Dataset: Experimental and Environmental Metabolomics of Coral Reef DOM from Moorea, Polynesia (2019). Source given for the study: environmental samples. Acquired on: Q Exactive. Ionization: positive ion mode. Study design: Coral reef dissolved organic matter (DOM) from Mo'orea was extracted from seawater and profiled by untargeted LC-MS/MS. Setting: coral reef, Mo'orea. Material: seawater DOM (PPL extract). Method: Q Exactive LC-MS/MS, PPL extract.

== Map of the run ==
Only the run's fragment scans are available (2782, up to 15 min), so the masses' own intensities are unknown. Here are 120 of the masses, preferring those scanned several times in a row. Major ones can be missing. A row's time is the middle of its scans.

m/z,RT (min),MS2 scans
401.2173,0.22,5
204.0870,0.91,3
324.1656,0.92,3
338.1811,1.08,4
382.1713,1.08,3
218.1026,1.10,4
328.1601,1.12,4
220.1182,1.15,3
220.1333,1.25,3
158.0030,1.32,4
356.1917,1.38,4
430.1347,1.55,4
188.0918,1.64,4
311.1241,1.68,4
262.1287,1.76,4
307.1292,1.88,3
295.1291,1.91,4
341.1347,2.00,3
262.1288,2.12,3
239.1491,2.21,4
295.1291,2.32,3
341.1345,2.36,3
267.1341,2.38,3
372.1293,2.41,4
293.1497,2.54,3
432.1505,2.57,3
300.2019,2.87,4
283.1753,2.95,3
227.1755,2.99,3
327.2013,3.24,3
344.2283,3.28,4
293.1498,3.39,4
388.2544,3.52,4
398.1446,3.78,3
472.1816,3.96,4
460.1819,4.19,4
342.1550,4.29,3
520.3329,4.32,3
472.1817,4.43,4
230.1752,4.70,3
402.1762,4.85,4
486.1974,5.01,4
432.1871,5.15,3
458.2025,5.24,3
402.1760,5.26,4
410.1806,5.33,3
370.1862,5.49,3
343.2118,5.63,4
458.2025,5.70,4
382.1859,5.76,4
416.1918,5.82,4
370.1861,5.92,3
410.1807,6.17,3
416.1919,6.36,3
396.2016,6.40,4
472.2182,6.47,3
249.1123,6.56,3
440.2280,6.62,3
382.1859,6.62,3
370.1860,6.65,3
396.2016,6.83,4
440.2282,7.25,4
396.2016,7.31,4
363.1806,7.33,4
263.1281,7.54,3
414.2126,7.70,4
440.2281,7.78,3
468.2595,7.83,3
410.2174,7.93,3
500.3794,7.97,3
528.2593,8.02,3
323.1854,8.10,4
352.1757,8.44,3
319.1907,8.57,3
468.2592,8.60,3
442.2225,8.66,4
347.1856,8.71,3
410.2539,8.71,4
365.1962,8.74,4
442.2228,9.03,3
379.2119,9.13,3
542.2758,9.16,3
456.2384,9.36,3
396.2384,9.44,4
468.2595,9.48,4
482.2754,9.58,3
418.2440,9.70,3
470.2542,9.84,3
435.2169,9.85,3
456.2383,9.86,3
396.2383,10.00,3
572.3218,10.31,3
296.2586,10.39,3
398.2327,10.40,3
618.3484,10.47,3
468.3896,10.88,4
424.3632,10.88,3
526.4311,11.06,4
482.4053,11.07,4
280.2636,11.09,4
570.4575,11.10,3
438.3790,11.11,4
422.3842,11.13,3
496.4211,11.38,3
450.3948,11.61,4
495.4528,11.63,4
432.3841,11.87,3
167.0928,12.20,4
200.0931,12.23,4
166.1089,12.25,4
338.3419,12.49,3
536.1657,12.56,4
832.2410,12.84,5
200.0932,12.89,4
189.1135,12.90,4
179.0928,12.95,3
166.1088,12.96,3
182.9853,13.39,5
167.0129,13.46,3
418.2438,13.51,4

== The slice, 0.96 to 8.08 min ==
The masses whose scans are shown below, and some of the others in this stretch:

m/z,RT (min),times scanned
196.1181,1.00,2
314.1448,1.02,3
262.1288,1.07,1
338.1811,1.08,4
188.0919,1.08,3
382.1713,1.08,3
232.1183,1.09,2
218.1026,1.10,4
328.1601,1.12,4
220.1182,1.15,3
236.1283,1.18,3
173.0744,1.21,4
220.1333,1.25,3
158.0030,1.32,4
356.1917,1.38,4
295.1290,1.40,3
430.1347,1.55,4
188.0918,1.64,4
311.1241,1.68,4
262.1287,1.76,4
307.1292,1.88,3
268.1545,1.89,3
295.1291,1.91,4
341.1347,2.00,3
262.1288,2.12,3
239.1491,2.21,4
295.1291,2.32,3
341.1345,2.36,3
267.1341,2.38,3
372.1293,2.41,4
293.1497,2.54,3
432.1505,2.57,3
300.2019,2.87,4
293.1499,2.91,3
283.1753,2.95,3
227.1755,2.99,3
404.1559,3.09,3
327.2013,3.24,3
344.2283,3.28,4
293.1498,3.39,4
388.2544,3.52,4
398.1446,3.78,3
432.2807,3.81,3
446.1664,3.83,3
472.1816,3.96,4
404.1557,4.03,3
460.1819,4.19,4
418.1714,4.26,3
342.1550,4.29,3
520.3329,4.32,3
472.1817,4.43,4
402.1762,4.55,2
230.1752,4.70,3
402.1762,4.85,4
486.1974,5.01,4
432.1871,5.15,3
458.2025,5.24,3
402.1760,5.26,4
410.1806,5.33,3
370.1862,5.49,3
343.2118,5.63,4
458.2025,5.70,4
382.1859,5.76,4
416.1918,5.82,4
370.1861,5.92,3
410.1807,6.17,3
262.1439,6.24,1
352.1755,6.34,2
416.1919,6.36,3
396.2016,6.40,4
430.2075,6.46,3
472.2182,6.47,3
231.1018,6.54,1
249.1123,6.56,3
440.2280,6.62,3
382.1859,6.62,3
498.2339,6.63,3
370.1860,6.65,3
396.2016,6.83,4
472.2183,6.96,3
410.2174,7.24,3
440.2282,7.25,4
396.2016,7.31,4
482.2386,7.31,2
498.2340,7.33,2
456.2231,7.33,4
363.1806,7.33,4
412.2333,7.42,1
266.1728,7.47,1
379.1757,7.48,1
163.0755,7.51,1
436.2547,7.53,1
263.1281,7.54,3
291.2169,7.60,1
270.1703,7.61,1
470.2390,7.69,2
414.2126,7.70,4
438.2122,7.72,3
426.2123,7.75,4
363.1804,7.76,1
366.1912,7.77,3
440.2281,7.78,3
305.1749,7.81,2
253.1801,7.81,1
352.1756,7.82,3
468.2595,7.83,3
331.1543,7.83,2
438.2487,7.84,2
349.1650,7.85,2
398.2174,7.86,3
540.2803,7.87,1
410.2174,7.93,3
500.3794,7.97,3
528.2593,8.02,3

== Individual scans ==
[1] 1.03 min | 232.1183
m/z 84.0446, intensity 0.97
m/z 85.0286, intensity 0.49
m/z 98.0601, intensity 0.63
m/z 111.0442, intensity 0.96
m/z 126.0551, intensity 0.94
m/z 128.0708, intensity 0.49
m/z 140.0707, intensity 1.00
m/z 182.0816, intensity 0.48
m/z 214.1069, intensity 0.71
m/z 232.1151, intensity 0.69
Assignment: Ion formula C10H18NO5+; adduct and structure open.
Peaks:
214.1069 = C10H16NO4+ (H2O lost)
182.0816 = C9H12NO3+
140.0707 = C7H10NO2+ (C3H8O3 lost)
128.0708 = C6H10NO2+
126.0551 = C6H8NO2+
111.0442 = C6H7O2+
98.0601 = C5H8NO+
85.0286 = C4H5O2+
84.0446 = C4H6NO+

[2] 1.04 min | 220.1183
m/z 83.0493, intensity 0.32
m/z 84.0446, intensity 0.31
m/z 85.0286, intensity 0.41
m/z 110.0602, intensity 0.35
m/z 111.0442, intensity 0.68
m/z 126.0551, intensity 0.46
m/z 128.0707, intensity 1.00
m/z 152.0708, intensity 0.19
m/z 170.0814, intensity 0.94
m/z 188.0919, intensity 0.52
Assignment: Ion formula C9H18NO5+; adduct and structure open. Class: Organooxygen compounds.
Peaks:
188.0919 = C8H14NO4+ (CH4O lost)
170.0814 = C8H12NO3+
152.0708 = C8H10NO2+
128.0707 = C6H10NO2+ (C3H8O3 lost)
126.0551 = C6H8NO2+
111.0442 = C6H7O2+
110.0602 = C6H8NO+
85.0286 = C4H5O2+
84.0446 = C4H6NO+
83.0493 = C5H7O+

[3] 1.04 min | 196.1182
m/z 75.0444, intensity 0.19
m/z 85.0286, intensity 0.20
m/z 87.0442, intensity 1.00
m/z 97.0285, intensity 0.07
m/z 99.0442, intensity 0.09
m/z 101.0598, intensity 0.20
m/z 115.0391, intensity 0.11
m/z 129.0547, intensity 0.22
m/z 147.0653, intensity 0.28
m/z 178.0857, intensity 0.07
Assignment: C7H18NO5+; most likely C7H14O5 as [M+NH4]+. No structure assigned. Class: Organooxygen compounds.
Structure candidates for C7H14O5 [M+NH4]+, most likely first:
4% 2-(dimethoxymethyl)oxolane-3,4-diol, COC(OC)C1OCC(O)C1O
3% 5-(hydroxymethyl)-2,4-dimethoxyoxolan-3-ol, COC1OC(CO)C(OC)C1O
3% 2-(hydroxymethyl)-4,5-dimethoxyoxolan-3-ol, COC1OC(CO)C(O)C1OC
90% other
Peaks:
147.0653 = C6H11O4+
129.0547 = C6H9O3+
115.0391 = C5H7O3+
101.0598 = C5H9O2+
99.0442 = C5H7O2+
97.0285 = C5H5O2+
87.0442 = C4H7O2+
85.0286 = C4H5O2+
75.0444 = C3H7O2+

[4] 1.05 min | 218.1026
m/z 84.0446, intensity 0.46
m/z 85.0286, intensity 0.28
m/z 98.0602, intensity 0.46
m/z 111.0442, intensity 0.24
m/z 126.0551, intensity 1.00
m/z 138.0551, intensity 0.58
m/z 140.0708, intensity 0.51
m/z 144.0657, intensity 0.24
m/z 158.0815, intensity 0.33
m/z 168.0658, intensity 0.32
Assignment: Ion formula C9H16NO5+; adduct and structure open.
Peaks:
168.0658 = C8H10NO3+
158.0815 = C7H12NO3+ (C2H4O2 lost)
144.0657 = C6H10NO3+ (C3H6O2 lost)
140.0708 = C7H10NO2+ (C2H6O3 lost)
138.0551 = C7H8NO2+
126.0551 = C6H8NO2+ (C3H8O3 lost)
111.0442 = C6H7O2+
98.0602 = C5H8NO+
85.0286 = C4H5O2+
84.0446 = C4H6NO+

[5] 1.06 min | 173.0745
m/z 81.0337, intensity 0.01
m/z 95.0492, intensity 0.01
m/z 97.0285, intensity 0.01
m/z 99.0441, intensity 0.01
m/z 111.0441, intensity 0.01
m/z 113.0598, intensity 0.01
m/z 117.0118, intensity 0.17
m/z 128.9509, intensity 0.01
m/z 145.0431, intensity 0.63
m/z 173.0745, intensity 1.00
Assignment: Ion formula C7H13N2OS+; adduct and structure open.
Peaks:
173.0745 = C7H13N2OS+ precursor
145.0431 = C5H9N2OS+ (C2H4 lost)
117.0118 = C3H5N2OS+ (C4H8 lost)

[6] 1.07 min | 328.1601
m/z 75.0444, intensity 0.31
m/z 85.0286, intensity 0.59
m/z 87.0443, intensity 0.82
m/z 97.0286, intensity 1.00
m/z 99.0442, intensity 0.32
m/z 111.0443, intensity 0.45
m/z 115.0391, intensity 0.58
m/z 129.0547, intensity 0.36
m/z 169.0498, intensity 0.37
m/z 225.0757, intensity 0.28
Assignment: C12H26NO9+; most likely C12H22O9 as [M+NH4]+. No structure assigned. Class: Organooxygen compounds.
Peaks:
225.0757 = C11H13O5+
169.0498 = C8H9O4+
129.0547 = C6H9O3+
115.0391 = C5H7O3+
111.0443 = C6H7O2+
99.0442 = C5H7O2+
97.0286 = C5H5O2+
87.0443 = C4H7O2+
85.0286 = C4H5O2+
75.0444 = C3H7O2+

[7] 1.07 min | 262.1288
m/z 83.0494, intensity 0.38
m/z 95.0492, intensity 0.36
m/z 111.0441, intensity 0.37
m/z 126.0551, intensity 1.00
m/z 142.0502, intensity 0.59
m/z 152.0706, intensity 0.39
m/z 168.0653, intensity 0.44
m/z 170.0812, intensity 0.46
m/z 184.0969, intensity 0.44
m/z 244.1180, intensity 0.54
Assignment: Ion formula C11H20NO6+; adduct and structure open.
Peaks:
244.1180 = C11H18NO5+ (H2O lost)
184.0969 = C9H14NO3+ (C2H6O3 lost)
170.0812 = C8H12NO3+ (C3H8O3 lost)
168.0653 = C8H10NO3+
152.0706 = C8H10NO2+
142.0502 = C6H8NO3+
126.0551 = C6H8NO2+
111.0441 = C6H7O2+
95.0492 = C6H7O+
83.0494 = C5H7O+

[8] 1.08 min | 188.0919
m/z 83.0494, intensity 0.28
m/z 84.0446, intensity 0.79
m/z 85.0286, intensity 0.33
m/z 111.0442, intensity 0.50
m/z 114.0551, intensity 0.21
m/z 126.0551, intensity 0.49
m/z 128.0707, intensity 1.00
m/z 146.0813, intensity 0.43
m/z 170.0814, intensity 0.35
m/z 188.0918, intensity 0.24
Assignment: Ion formula C8H14NO4+; adduct and structure open. Class: Organooxygen compounds. May be an in-source fragment.
Peaks:
188.0918 = C8H14NO4+ precursor
170.0814 = C8H12NO3+ (H2O lost)
146.0813 = C6H12NO3+ (C2H2O lost)
128.0707 = C6H10NO2+ (C2H4O2 lost)
126.0551 = C6H8NO2+ (C2H6O2 lost)
114.0551 = C5H8NO2+ (C3H6O2 lost)
111.0442 = C6H7O2+ (C2H7NO2 lost)
85.0286 = C4H5O2+
84.0446 = C4H6NO+
83.0494 = C5H7O+

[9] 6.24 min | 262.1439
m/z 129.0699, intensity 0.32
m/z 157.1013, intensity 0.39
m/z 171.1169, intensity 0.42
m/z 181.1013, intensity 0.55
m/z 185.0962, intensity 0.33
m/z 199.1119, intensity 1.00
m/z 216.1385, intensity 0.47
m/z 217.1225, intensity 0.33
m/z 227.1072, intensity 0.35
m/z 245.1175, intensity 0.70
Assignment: Ion formula C15H20NO3+; adduct and structure open.
Peaks:
245.1175 = C15H17O3+ (NH3 lost)
227.1072 = C15H15O2+ (H2O + NH3 lost)
217.1225 = C14H17O2+ (CH3NO lost)
216.1385 = C14H18NO+ (CH2O2 lost)
199.1119 = C14H15O+ (CH5NO2 lost)
185.0962 = C13H13O+ (C2H7NO2 lost)
181.1013 = C14H13+
171.1169 = C13H15+ (C2H5NO3 lost)
157.1013 = C12H13+
129.0699 = C10H9+

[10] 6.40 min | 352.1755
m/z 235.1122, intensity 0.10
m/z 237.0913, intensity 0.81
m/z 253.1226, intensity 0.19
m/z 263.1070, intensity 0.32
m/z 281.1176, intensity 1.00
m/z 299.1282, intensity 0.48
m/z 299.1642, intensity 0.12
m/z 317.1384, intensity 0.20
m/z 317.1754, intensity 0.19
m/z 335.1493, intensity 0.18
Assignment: Ion formula C18H26NO6+; adduct and structure open.
Peaks:
335.1493 = C18H23O6+ (NH3 lost)
317.1384 = C18H21O5+ (H2O + NH3 lost)
299.1282 = C18H19O4+ (2 H2O + NH3 lost)
281.1176 = C18H17O3+
263.1070 = C18H15O2+
253.1226 = C17H17O2+
237.0913 = C16H13O2+
235.1122 = C17H15O+

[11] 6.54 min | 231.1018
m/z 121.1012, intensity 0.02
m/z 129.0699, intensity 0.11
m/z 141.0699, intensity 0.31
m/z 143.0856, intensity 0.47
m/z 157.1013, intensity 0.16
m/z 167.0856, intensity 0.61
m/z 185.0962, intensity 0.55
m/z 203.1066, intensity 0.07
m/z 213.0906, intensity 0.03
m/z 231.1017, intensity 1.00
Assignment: Ion formula C14H15O3+; adduct and structure open.
Peaks:
231.1017 = C14H15O3+ precursor
213.0906 = C14H13O2+ (H2O lost)
203.1066 = C13H15O2+ (CO lost)
185.0962 = C13H13O+ (CH2O2 lost)
167.0856 = C13H11+ (CH2O2 + H2O lost)
157.1013 = C12H13+ (C2H2O3 lost)
143.0856 = C11H11+ (C3H4O3 lost)
141.0699 = C11H9+ (C3H6O3 lost)
129.0699 = C10H9+

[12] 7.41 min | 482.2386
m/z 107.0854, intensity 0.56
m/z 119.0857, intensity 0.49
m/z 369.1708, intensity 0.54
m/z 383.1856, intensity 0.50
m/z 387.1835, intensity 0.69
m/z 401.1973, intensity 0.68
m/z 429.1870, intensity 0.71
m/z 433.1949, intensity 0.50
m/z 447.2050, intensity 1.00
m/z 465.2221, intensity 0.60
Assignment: C24H36NO9+; most likely C24H32O9 as [M+NH4]+. No structure assigned.
Peaks:
401.1973 = C23H29O6+
383.1856 = C23H27O5+
369.1708 = C22H25O5+
119.0857 = C9H11+
107.0854 = C8H11+

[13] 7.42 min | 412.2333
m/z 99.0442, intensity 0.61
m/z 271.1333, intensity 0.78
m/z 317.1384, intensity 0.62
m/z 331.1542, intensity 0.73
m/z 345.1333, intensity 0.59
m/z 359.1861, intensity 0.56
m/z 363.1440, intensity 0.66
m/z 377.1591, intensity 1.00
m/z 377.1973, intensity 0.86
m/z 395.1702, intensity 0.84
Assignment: C21H34NO7+; most likely C21H30O7 as [M+NH4]+. No structure assigned.
Peaks:
377.1973 = C21H29O6+ (H2O + NH3 lost)
359.1861 = C21H27O5+ (2 H2O + NH3 lost)
331.1542 = C19H23O5+
317.1384 = C18H21O5+
99.0442 = C5H7O2+

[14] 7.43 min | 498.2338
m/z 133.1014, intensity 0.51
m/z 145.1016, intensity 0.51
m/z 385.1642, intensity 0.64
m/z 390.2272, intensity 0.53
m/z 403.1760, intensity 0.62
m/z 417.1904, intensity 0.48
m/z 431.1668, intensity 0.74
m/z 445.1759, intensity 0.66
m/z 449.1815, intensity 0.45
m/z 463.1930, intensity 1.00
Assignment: Ion formula C24H36NO10+; adduct and structure open.
Peaks:
449.1815 = C23H29O9+
417.1904 = C23H29O7+
403.1760 = C22H27O7+
390.2272 = C22H32NO5+
385.1642 = C22H25O6+
145.1016 = C11H13+
133.1014 = C10H13+

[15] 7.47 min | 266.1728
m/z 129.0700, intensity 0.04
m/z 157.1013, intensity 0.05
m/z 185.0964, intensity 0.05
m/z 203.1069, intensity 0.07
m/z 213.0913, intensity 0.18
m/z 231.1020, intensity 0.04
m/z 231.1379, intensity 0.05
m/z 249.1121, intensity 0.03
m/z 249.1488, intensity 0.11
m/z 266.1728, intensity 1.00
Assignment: Ion formula C13H25NNaO3+; adduct and structure open. Another ion of the same compound would help confirm this.

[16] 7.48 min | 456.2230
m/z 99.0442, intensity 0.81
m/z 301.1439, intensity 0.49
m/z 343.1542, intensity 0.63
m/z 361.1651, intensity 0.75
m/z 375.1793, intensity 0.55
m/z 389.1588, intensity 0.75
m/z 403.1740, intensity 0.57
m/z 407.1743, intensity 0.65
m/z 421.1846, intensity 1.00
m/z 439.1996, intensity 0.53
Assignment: C22H34NO9+; most likely C22H30O9 as [M+NH4]+. No structure assigned.
Peaks:
389.1588 = C21H25O7+
361.1651 = C20H25O6+
343.1542 = C20H23O5+
99.0442 = C5H7O2+

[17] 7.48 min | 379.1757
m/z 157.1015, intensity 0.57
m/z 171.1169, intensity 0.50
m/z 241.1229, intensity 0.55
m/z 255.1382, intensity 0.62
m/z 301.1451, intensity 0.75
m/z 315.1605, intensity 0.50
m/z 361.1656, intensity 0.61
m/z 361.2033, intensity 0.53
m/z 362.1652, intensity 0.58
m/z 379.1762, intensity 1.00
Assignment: C20H27O7+; most likely C20H26O7 as [M+H]+. No structure assigned.
Peaks:
379.1762 = C20H27O7+ precursor
361.1656 = C20H25O6+ (H2O lost)
255.1382 = C17H19O2+
241.1229 = C16H17O2+
171.1169 = C13H15+
157.1015 = C12H13+

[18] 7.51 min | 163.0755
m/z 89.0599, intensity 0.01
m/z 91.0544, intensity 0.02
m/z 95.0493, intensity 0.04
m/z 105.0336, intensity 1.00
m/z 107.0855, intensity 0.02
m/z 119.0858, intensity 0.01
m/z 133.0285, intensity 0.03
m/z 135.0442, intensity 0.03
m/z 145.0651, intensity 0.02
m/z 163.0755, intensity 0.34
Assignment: Ion formula C10H11O2+; adduct and structure open. A better scan would help confirm this.
Peaks:
163.0755 = C10H11O2+ precursor
105.0336 = C7H5O+ (C3H6O lost)

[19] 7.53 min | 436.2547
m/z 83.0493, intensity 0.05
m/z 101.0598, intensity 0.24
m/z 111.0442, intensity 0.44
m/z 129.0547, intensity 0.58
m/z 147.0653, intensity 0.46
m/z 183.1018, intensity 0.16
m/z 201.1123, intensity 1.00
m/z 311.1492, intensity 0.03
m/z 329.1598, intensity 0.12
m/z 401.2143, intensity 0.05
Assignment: Tentatively (AA-BD)2 linear, O=C(O)CCCCC(=O)OCCCCOC(=O)CCCCC(=O)OCCCCO (C20H34O9, [M+NH4]+).
Structure candidates for C20H34O9 [M+NH4]+, most likely first:
63% (AA-BD)2 linear, O=C(O)CCCCC(=O)OCCCCOC(=O)CCCCC(=O)OCCCCO
37% other
Peaks:
201.1123 = C10H17O4+
183.1018 = C10H15O3+
147.0653 = C6H11O4+
129.0547 = C6H9O3+
111.0442 = C6H7O2+
101.0598 = C5H9O2+
83.0493 = C5H7O+

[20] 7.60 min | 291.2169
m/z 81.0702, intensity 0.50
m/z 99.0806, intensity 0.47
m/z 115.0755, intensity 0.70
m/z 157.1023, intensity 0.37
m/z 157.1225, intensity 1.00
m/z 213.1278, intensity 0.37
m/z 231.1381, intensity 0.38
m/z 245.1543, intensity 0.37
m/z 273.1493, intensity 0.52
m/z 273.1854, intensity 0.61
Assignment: Ion formula probably C15H31O5+. A better scan would help confirm this.
Peaks:
157.1225 = C9H17O2+
157.1023 = C12H13+
115.0755 = C6H11O2+
99.0806 = C6H11O+
81.0702 = C6H9+

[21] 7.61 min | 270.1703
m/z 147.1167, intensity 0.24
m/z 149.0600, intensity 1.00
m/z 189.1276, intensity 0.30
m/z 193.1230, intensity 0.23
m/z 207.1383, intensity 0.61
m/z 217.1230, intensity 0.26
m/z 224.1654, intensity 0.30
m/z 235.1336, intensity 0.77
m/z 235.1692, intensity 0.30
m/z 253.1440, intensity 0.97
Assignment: Ion formula C14H24NO4+; adduct and structure open.
Peaks:
253.1440 = C14H21O4+ (NH3 lost)
235.1336 = C14H19O3+ (H2O + NH3 lost)
224.1654 = C13H22NO2+ (CH2O2 lost)
217.1230 = C14H17O2+ (2 H2O + NH3 lost)
207.1383 = C13H19O2+ (CH5NO2 lost)
193.1230 = C12H17O2+ (C2H7NO2 lost)
189.1276 = C13H17O+
147.1167 = C11H15+

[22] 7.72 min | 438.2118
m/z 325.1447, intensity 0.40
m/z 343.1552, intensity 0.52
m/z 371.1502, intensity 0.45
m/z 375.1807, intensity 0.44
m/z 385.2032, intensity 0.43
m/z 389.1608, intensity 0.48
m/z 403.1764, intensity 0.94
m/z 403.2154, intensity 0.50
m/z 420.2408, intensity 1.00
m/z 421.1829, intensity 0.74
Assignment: Ion formula C22H32NO8+; adduct and structure open.
Peaks:
403.1764 = C22H27O7+ (H2O + NH3 lost)
389.1608 = C21H25O7+
375.1807 = C21H27O6+ (CH5NO2 lost)
371.1502 = C21H23O6+
343.1552 = C20H23O5+
325.1447 = C20H21O4+

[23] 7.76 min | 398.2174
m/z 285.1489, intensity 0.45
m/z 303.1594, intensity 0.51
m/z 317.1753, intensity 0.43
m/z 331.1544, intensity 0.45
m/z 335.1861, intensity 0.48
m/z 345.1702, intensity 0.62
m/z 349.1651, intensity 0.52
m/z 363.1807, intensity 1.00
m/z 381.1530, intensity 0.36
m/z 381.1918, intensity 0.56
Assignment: C20H32NO7+; most likely C20H28O7 as [M+NH4]+. No structure assigned.
Peaks:
381.1918 = C20H29O7+ (NH3 lost)
363.1807 = C20H27O6+ (H2O + NH3 lost)
349.1651 = C19H25O6+
345.1702 = C20H25O5+ (2 H2O + NH3 lost)
335.1861 = C19H27O5+ (CH5NO2 lost)
331.1544 = C19H23O5+
317.1753 = C19H25O4+
303.1594 = C18H23O4+
285.1489 = C18H21O3+

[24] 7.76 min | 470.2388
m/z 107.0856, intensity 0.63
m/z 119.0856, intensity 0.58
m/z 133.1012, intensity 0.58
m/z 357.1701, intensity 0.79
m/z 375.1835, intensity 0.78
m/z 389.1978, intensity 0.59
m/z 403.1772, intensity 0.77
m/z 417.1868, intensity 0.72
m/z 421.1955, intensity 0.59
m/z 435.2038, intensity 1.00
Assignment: C23H36NO9+; most likely C23H32O9 as [M+NH4]+. No structure assigned.
Peaks:
357.1701 = C21H25O5+
133.1012 = C10H13+
119.0856 = C9H11+
107.0856 = C8H11+

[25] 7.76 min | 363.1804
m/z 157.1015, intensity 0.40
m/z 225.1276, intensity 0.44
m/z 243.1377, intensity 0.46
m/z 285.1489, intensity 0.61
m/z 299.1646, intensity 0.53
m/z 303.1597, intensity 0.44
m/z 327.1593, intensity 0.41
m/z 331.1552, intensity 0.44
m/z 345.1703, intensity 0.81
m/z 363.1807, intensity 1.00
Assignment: Ion formula C20H27O6+; adduct and structure open.
Peaks:
363.1807 = C20H27O6+ precursor
345.1703 = C20H25O5+ (H2O lost)
331.1552 = C19H23O5+ (CH4O lost)
327.1593 = C20H23O4+ (2 H2O lost)
303.1597 = C18H23O4+ (C2H4O2 lost)
299.1646 = C19H23O3+ (CH2O2 + H2O lost)
285.1489 = C18H21O3+ (C2H6O3 lost)
243.1377 = C16H19O2+
225.1276 = C16H17O+
157.1015 = C12H13+

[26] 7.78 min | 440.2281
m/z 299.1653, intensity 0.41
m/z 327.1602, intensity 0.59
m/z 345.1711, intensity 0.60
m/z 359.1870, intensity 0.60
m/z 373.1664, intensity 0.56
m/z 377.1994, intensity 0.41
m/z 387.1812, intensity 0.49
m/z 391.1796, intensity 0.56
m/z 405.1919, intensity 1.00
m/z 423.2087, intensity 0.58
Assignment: Ion formula C22H34NO8+; adduct and structure open.
Peaks:
405.1919 = C22H29O7+ (H2O + NH3 lost)
387.1812 = C22H27O6+ (2 H2O + NH3 lost)
327.1602 = C20H23O4+
299.1653 = C19H23O3+

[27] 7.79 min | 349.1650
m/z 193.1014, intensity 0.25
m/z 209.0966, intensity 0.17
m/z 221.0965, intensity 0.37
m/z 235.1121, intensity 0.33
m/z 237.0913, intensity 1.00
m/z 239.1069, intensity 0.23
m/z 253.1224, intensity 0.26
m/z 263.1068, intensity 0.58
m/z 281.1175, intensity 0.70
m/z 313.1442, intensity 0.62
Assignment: Ion formula C19H25O6+; adduct and structure open.
Peaks:
313.1442 = C19H21O4+ (2 H2O lost)
281.1175 = C18H17O3+
263.1068 = C18H15O2+
253.1224 = C17H17O2+
239.1069 = C16H15O2+
237.0913 = C16H13O2+
235.1121 = C17H15O+
221.0965 = C16H13O+

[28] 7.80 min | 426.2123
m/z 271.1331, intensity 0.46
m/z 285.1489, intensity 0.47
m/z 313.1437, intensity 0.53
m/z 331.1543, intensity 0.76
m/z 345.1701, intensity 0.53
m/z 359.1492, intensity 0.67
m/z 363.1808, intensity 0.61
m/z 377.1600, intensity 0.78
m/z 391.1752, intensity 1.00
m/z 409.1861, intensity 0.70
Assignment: C21H32NO8+; most likely C21H28O8 as [M+NH4]+. No structure assigned.
Peaks:
409.1861 = C21H29O8+ (NH3 lost)
391.1752 = C21H27O7+ (H2O + NH3 lost)
377.1600 = C20H25O7+
363.1808 = C20H27O6+ (CH5NO2 lost)
359.1492 = C20H23O6+
345.1701 = C20H25O5+
331.1543 = C19H23O5+
313.1437 = C19H21O4+
285.1489 = C18H21O3+

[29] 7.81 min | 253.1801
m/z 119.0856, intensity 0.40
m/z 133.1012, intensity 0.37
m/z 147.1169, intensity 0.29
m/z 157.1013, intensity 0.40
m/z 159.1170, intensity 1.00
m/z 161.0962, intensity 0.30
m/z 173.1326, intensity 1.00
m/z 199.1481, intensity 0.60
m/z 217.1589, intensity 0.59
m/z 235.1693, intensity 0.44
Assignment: C15H25O3+; most likely C15H24O3 as [M+H]+. No structure assigned.
Peaks:
235.1693 = C15H23O2+ (H2O lost)
217.1589 = C15H21O+ (2 H2O lost)
199.1481 = C15H19+ (3 H2O lost)
173.1326 = C13H17+
159.1170 = C12H15+
157.1013 = C12H13+
147.1169 = C11H15+
133.1012 = C10H13+
119.0856 = C9H11+

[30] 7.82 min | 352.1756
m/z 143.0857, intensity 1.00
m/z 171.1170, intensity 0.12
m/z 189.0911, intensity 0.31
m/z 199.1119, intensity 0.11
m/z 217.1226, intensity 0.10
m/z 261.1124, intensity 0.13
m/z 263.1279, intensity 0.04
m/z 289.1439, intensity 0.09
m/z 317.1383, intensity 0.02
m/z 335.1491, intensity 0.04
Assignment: C18H26NO6+; most likely C18H22O6 as [M+NH4]+. No structure assigned.
Peaks:
335.1491 = C18H23O6+ (NH3 lost)
289.1439 = C17H21O4+ (CH5NO2 lost)
263.1279 = C15H19O4+ (C3H7NO2 lost)
261.1124 = C15H17O4+ (C3H9NO2 lost)
217.1226 = C14H17O2+
199.1119 = C14H15O+
189.0911 = C12H13O2+
171.1170 = C13H15+
143.0857 = C11H11+

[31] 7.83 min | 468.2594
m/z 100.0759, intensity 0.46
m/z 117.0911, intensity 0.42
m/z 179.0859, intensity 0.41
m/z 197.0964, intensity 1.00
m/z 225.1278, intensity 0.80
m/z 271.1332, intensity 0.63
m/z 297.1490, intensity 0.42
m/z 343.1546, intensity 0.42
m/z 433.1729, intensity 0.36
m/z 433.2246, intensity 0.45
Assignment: Ion formula C24H38NO8+; adduct and structure open. A better scan would help confirm this.
Peaks:
225.1278 = C16H17O+
197.0964 = C14H13O+
179.0859 = C14H11+
117.0911 = C6H13O2+

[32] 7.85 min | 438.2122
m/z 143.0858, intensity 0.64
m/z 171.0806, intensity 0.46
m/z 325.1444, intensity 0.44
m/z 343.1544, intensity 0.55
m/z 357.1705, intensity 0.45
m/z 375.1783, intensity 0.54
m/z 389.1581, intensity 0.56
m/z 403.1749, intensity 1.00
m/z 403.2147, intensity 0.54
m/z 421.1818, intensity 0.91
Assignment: C22H32NO8+; most likely C22H28O8 as [M+NH4]+. No structure assigned.
Peaks:
403.1749 = C22H27O7+ (H2O + NH3 lost)
357.1705 = C21H25O5+
343.1544 = C20H23O5+
325.1444 = C20H21O4+
171.0806 = C12H11O+
143.0858 = C11H11+

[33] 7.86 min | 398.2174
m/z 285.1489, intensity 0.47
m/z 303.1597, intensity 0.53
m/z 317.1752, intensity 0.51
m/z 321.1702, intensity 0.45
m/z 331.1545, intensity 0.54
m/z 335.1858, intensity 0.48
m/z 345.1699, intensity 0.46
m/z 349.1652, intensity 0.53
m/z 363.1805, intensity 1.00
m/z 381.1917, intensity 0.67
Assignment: C20H32NO7+; most likely C20H28O7 as [M+NH4]+. No structure assigned.
Peaks:
381.1917 = C20H29O7+ (NH3 lost)
363.1805 = C20H27O6+ (H2O + NH3 lost)
349.1652 = C19H25O6+
345.1699 = C20H25O5+ (2 H2O + NH3 lost)
335.1858 = C19H27O5+ (CH5NO2 lost)
331.1545 = C19H23O5+
321.1702 = C18H25O5+ (C2H7NO2 lost)
317.1752 = C19H25O4+
303.1597 = C18H23O4+
285.1489 = C18H21O3+

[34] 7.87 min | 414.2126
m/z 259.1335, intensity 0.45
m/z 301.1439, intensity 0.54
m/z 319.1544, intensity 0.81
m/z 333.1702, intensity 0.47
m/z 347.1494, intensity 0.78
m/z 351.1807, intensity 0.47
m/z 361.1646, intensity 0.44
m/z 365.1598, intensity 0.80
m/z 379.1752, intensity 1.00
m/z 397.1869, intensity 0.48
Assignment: C20H32NO8+; most likely C20H28O8 as [M+NH4]+. No structure assigned.
Peaks:
397.1869 = C20H29O8+ (NH3 lost)
379.1752 = C20H27O7+ (H2O + NH3 lost)
365.1598 = C19H25O7+
361.1646 = C20H25O6+ (2 H2O + NH3 lost)
351.1807 = C19H27O6+ (CH5NO2 lost)
347.1494 = C19H23O6+
333.1702 = C19H25O5+
319.1544 = C18H23O5+
301.1439 = C18H21O4+

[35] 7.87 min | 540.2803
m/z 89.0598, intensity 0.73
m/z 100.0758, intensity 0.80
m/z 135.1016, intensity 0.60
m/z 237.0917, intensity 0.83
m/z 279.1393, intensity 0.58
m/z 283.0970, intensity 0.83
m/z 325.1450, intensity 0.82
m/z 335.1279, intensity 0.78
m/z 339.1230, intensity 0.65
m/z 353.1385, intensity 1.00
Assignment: Ion formula probably C27H42NO10+.
Peaks:
283.0970 = C17H15O4+
237.0917 = C16H13O2+
135.1016 = C6H15O3+
89.0598 = C4H9O2+

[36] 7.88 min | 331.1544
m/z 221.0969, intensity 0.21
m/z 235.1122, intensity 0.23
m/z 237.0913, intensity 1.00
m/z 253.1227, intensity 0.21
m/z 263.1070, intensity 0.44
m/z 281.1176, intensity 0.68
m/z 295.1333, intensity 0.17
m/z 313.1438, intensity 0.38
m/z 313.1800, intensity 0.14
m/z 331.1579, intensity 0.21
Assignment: Ion formula C19H23O5+; adduct and structure open.
Peaks:
331.1579 = C19H23O5+ precursor
313.1438 = C19H21O4+ (H2O lost)
295.1333 = C19H19O3+ (2 H2O lost)
281.1176 = C18H17O3+
263.1070 = C18H15O2+
253.1227 = C17H17O2+ (C2H6O3 lost)
237.0913 = C16H13O2+
235.1122 = C17H15O+
221.0969 = C16H13O+

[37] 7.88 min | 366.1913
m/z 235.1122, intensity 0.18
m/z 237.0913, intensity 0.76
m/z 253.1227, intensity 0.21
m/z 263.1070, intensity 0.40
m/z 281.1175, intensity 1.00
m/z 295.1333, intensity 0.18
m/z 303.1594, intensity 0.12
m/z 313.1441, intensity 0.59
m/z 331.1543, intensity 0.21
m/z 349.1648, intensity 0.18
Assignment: C19H28NO6+; most likely C19H24O6 as [M+NH4]+. No structure assigned.
Peaks:
349.1648 = C19H25O6+ (NH3 lost)
331.1543 = C19H23O5+ (H2O + NH3 lost)
313.1441 = C19H21O4+ (2 H2O + NH3 lost)
303.1594 = C18H23O4+ (CH5NO2 lost)
295.1333 = C19H19O3+
281.1175 = C18H17O3+
263.1070 = C18H15O2+
253.1227 = C17H17O2+
237.0913 = C16H13O2+
235.1122 = C17H15O+

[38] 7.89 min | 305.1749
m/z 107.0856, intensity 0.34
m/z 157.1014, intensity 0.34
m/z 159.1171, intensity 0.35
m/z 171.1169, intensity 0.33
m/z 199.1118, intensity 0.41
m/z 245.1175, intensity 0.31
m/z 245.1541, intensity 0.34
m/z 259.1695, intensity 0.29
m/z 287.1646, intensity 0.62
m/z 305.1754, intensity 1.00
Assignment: Ion formula C18H25O4+; adduct and structure open.
Peaks:
305.1754 = C18H25O4+ precursor
287.1646 = C18H23O3+ (H2O lost)
259.1695 = C17H23O2+ (CH2O2 lost)
245.1541 = C16H21O2+ (C2H4O2 lost)
245.1175 = C15H17O3+ (C3H8O lost)
199.1118 = C14H15O+
171.1169 = C13H15+
159.1171 = C12H15+
157.1014 = C12H13+
107.0856 = C8H11+

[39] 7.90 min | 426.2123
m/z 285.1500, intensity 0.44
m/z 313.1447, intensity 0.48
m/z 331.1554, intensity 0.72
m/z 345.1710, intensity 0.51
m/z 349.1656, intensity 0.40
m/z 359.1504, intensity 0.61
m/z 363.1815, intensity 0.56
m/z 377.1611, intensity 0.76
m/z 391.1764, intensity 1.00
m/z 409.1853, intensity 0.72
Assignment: C21H32NO8+; most likely C21H28O8 as [M+NH4]+. No structure assigned.
Peaks:
409.1853 = C21H29O8+ (NH3 lost)
391.1764 = C21H27O7+ (H2O + NH3 lost)
363.1815 = C20H27O6+ (CH5NO2 lost)
349.1656 = C19H25O6+ (C2H7NO2 lost)
313.1447 = C19H21O4+

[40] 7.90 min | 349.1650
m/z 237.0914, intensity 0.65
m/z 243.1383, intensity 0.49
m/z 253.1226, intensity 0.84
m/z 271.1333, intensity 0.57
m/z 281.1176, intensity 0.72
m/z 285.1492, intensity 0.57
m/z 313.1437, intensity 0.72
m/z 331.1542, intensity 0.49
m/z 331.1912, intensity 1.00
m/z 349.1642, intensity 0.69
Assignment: Elutes with scan 37, and the two masses fit one molecule, C19H24O6, as [M+NH4]+ there and [M+H]+ here. So this ion is probably C19H25O6+.
Peaks:
349.1642 = C19H25O6+ precursor
331.1542 = C19H23O5+ (H2O lost)
313.1437 = C19H21O4+ (2 H2O lost)
285.1492 = C18H21O3+ (CH2O2 + H2O lost)
281.1176 = C18H17O3+
271.1333 = C17H19O3+ (C2H6O3 lost)
253.1226 = C17H17O2+
243.1383 = C16H19O2+
237.0914 = C16H13O2+

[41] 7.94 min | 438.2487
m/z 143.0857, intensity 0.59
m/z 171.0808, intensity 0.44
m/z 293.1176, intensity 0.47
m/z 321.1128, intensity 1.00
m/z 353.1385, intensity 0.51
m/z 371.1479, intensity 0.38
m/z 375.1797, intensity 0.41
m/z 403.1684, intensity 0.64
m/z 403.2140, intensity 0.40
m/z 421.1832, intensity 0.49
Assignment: Ion formula probably C23H36NO7+.
Peaks:
375.1797 = C21H27O6+
171.0808 = C12H11O+
143.0857 = C11H11+

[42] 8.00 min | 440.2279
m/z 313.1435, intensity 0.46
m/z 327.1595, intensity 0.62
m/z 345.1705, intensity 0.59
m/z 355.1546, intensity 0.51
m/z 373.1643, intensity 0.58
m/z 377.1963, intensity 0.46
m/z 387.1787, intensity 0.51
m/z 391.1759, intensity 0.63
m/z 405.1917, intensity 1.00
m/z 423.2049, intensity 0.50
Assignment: Ion formula C22H34NO8+; adduct and structure open.
Peaks:
405.1917 = C22H29O7+ (H2O + NH3 lost)
391.1759 = C21H27O7+
377.1963 = C21H29O6+ (CH5NO2 lost)
373.1643 = C21H25O6+
355.1546 = C21H23O5+
345.1705 = C20H25O5+
327.1595 = C20H23O4+
313.1435 = C19H21O4+

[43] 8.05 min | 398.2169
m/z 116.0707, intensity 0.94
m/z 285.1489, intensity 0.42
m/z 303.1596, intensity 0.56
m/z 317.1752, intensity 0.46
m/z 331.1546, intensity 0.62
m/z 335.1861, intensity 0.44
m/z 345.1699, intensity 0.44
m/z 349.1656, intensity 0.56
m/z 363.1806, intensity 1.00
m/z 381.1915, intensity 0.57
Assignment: Ion formula C20H32NO7+; adduct and structure open.
Peaks:
381.1915 = C20H29O7+ (NH3 lost)
363.1806 = C20H27O6+ (H2O + NH3 lost)
349.1656 = C19H25O6+
345.1699 = C20H25O5+ (2 H2O + NH3 lost)
335.1861 = C19H27O5+ (CH5NO2 lost)
331.1546 = C19H23O5+
317.1752 = C19H25O4+
303.1596 = C18H23O4+
285.1489 = C18H21O3+

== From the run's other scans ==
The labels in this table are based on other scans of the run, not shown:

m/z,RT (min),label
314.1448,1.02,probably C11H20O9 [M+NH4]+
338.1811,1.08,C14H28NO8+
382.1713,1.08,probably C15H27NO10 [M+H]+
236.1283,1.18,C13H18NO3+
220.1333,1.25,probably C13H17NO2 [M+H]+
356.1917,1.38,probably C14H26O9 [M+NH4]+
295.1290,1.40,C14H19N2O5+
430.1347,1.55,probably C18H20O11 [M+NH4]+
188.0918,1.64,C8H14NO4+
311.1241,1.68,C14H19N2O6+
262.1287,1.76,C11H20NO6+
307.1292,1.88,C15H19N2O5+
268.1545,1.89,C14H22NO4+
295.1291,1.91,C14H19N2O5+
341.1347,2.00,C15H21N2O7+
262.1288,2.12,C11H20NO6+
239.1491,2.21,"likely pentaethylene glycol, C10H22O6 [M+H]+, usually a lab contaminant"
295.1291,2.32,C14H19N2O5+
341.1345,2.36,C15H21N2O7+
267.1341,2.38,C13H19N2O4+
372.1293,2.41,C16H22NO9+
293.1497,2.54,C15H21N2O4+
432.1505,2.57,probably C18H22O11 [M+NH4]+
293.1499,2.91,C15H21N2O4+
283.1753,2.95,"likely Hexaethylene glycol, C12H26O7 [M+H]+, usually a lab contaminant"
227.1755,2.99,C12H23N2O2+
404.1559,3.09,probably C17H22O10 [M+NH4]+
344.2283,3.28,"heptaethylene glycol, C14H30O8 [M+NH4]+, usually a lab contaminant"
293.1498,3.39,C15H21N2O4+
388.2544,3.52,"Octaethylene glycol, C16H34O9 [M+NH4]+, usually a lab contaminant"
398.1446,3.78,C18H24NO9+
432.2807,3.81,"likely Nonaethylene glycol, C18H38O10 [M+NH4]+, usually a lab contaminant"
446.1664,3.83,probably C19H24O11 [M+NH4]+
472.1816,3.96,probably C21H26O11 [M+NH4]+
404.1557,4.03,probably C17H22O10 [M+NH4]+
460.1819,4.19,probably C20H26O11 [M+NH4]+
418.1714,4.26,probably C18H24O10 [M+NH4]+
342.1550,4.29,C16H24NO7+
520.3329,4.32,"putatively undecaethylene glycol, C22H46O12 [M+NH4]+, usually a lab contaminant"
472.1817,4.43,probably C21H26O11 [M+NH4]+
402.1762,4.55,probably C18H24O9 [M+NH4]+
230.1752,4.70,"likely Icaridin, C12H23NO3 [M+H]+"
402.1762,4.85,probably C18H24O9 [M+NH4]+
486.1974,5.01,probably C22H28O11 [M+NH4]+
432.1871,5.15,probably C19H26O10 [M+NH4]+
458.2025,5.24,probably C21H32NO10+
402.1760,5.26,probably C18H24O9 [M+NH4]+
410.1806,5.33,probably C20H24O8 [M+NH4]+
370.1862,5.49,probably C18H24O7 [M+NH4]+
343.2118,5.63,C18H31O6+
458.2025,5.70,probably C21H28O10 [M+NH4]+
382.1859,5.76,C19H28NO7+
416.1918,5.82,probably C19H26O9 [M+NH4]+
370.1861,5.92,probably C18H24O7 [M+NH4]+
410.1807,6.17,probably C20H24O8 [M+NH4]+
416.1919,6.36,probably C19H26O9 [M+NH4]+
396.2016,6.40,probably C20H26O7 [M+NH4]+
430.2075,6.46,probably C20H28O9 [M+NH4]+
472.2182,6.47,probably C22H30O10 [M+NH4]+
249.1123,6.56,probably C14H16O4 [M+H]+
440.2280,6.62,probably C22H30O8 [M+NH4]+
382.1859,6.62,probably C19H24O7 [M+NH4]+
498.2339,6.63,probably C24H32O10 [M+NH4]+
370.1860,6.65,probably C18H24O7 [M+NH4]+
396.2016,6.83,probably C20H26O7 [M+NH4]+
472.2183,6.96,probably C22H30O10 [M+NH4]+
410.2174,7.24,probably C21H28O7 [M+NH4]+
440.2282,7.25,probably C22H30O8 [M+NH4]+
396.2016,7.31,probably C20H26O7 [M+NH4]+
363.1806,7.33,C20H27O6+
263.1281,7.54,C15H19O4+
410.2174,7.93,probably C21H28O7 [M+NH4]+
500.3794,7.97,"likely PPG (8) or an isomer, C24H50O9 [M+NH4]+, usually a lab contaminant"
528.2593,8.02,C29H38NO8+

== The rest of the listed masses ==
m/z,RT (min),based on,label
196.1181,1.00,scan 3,probably C7H14O5 [M+NH4]+
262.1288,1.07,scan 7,C11H20NO6+
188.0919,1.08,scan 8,C8H14NO4+
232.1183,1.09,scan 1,C10H18NO5+
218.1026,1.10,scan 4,C9H16NO5+
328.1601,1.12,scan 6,probably C12H22O9 [M+NH4]+
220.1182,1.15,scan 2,C9H18NO5+
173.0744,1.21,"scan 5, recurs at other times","C7H13N2OS+ (perhaps background, or a peak's tail)"
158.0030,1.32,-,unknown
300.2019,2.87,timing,"probably [M+NH4]+ of the molecule that gives 283.1753 (likely Hexaethylene glycol), usually a lab contaminant"
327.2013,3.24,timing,"probably [M+H]+ of the molecule that gives 344.2283 (heptaethylene glycol), usually a lab contaminant"
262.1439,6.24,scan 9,C15H20NO3+
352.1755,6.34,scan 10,C18H26NO6+
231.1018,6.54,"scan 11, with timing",probably [M+H-H2O]+ of the molecule that gives 249.1123 (C14H16O4)
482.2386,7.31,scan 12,probably C24H32O9 [M+NH4]+
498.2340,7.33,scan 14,C24H36NO10+
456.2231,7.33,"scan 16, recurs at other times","probably C22H30O9 [M+NH4]+ (perhaps background, or a peak's tail)"
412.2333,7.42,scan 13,probably C21H30O7 [M+NH4]+
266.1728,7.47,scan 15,probably C13H25NNaO3+
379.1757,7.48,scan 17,probably C20H26O7 [M+H]+
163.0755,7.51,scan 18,probably C10H11O2+
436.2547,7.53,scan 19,"tentatively (AA-BD)2 linear, C20H34O9 [M+NH4]+, usually a lab contaminant"
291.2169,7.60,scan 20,tentatively C15H31O5+
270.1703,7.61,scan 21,C14H24NO4+
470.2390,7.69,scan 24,probably C23H32O9 [M+NH4]+
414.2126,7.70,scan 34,probably C20H28O8 [M+NH4]+
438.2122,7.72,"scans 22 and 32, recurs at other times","probably C22H28O8 [M+NH4]+ (perhaps background, or a peak's tail)"
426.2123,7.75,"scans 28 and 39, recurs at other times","probably C21H28O8 [M+NH4]+ (perhaps background, or a peak's tail)"
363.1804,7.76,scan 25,C20H27O6+
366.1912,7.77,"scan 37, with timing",probably [M+NH4]+ of the molecule that gives 349.1650 (C19H24O6)
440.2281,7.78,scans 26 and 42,C22H34NO8+
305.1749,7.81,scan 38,C18H25O4+
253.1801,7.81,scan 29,probably C15H24O3 [M+H]+
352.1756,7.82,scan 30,probably C18H22O6 [M+NH4]+
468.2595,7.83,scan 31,probably C24H38NO8+
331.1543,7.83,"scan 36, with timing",probably [M+H-H2O]+ of the molecule that gives 349.1650 (C19H24O6)
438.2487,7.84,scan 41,tentatively C23H36NO7+
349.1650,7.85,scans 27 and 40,probably C19H24O6 [M+H]+
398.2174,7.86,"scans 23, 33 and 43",probably C20H28O7 [M+NH4]+
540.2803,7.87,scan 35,tentatively C27H42NO10+

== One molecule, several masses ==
- At 2.95 min, 2 masses probably come from one molecule, likely Hexaethylene glycol (C12H26O7), usually a lab contaminant: 283.1753 [M+H]+ and 300.2019 [M+NH4]+.
- At 3.28 min, 2 masses probably come from one molecule, heptaethylene glycol (C14H30O8), usually a lab contaminant: 344.2283 [M+NH4]+ and 327.2013 [M+H]+.
- At 6.56 min, 2 masses probably come from one molecule, C14H16O4: 249.1123 [M+H]+ and 231.1018 [M+H-H2O]+.
- At 7.85 min, 3 masses probably come from one molecule, C19H24O6: 349.1650 [M+H]+, 366.1912 [M+NH4]+ and 331.1543 [M+H-H2O]+.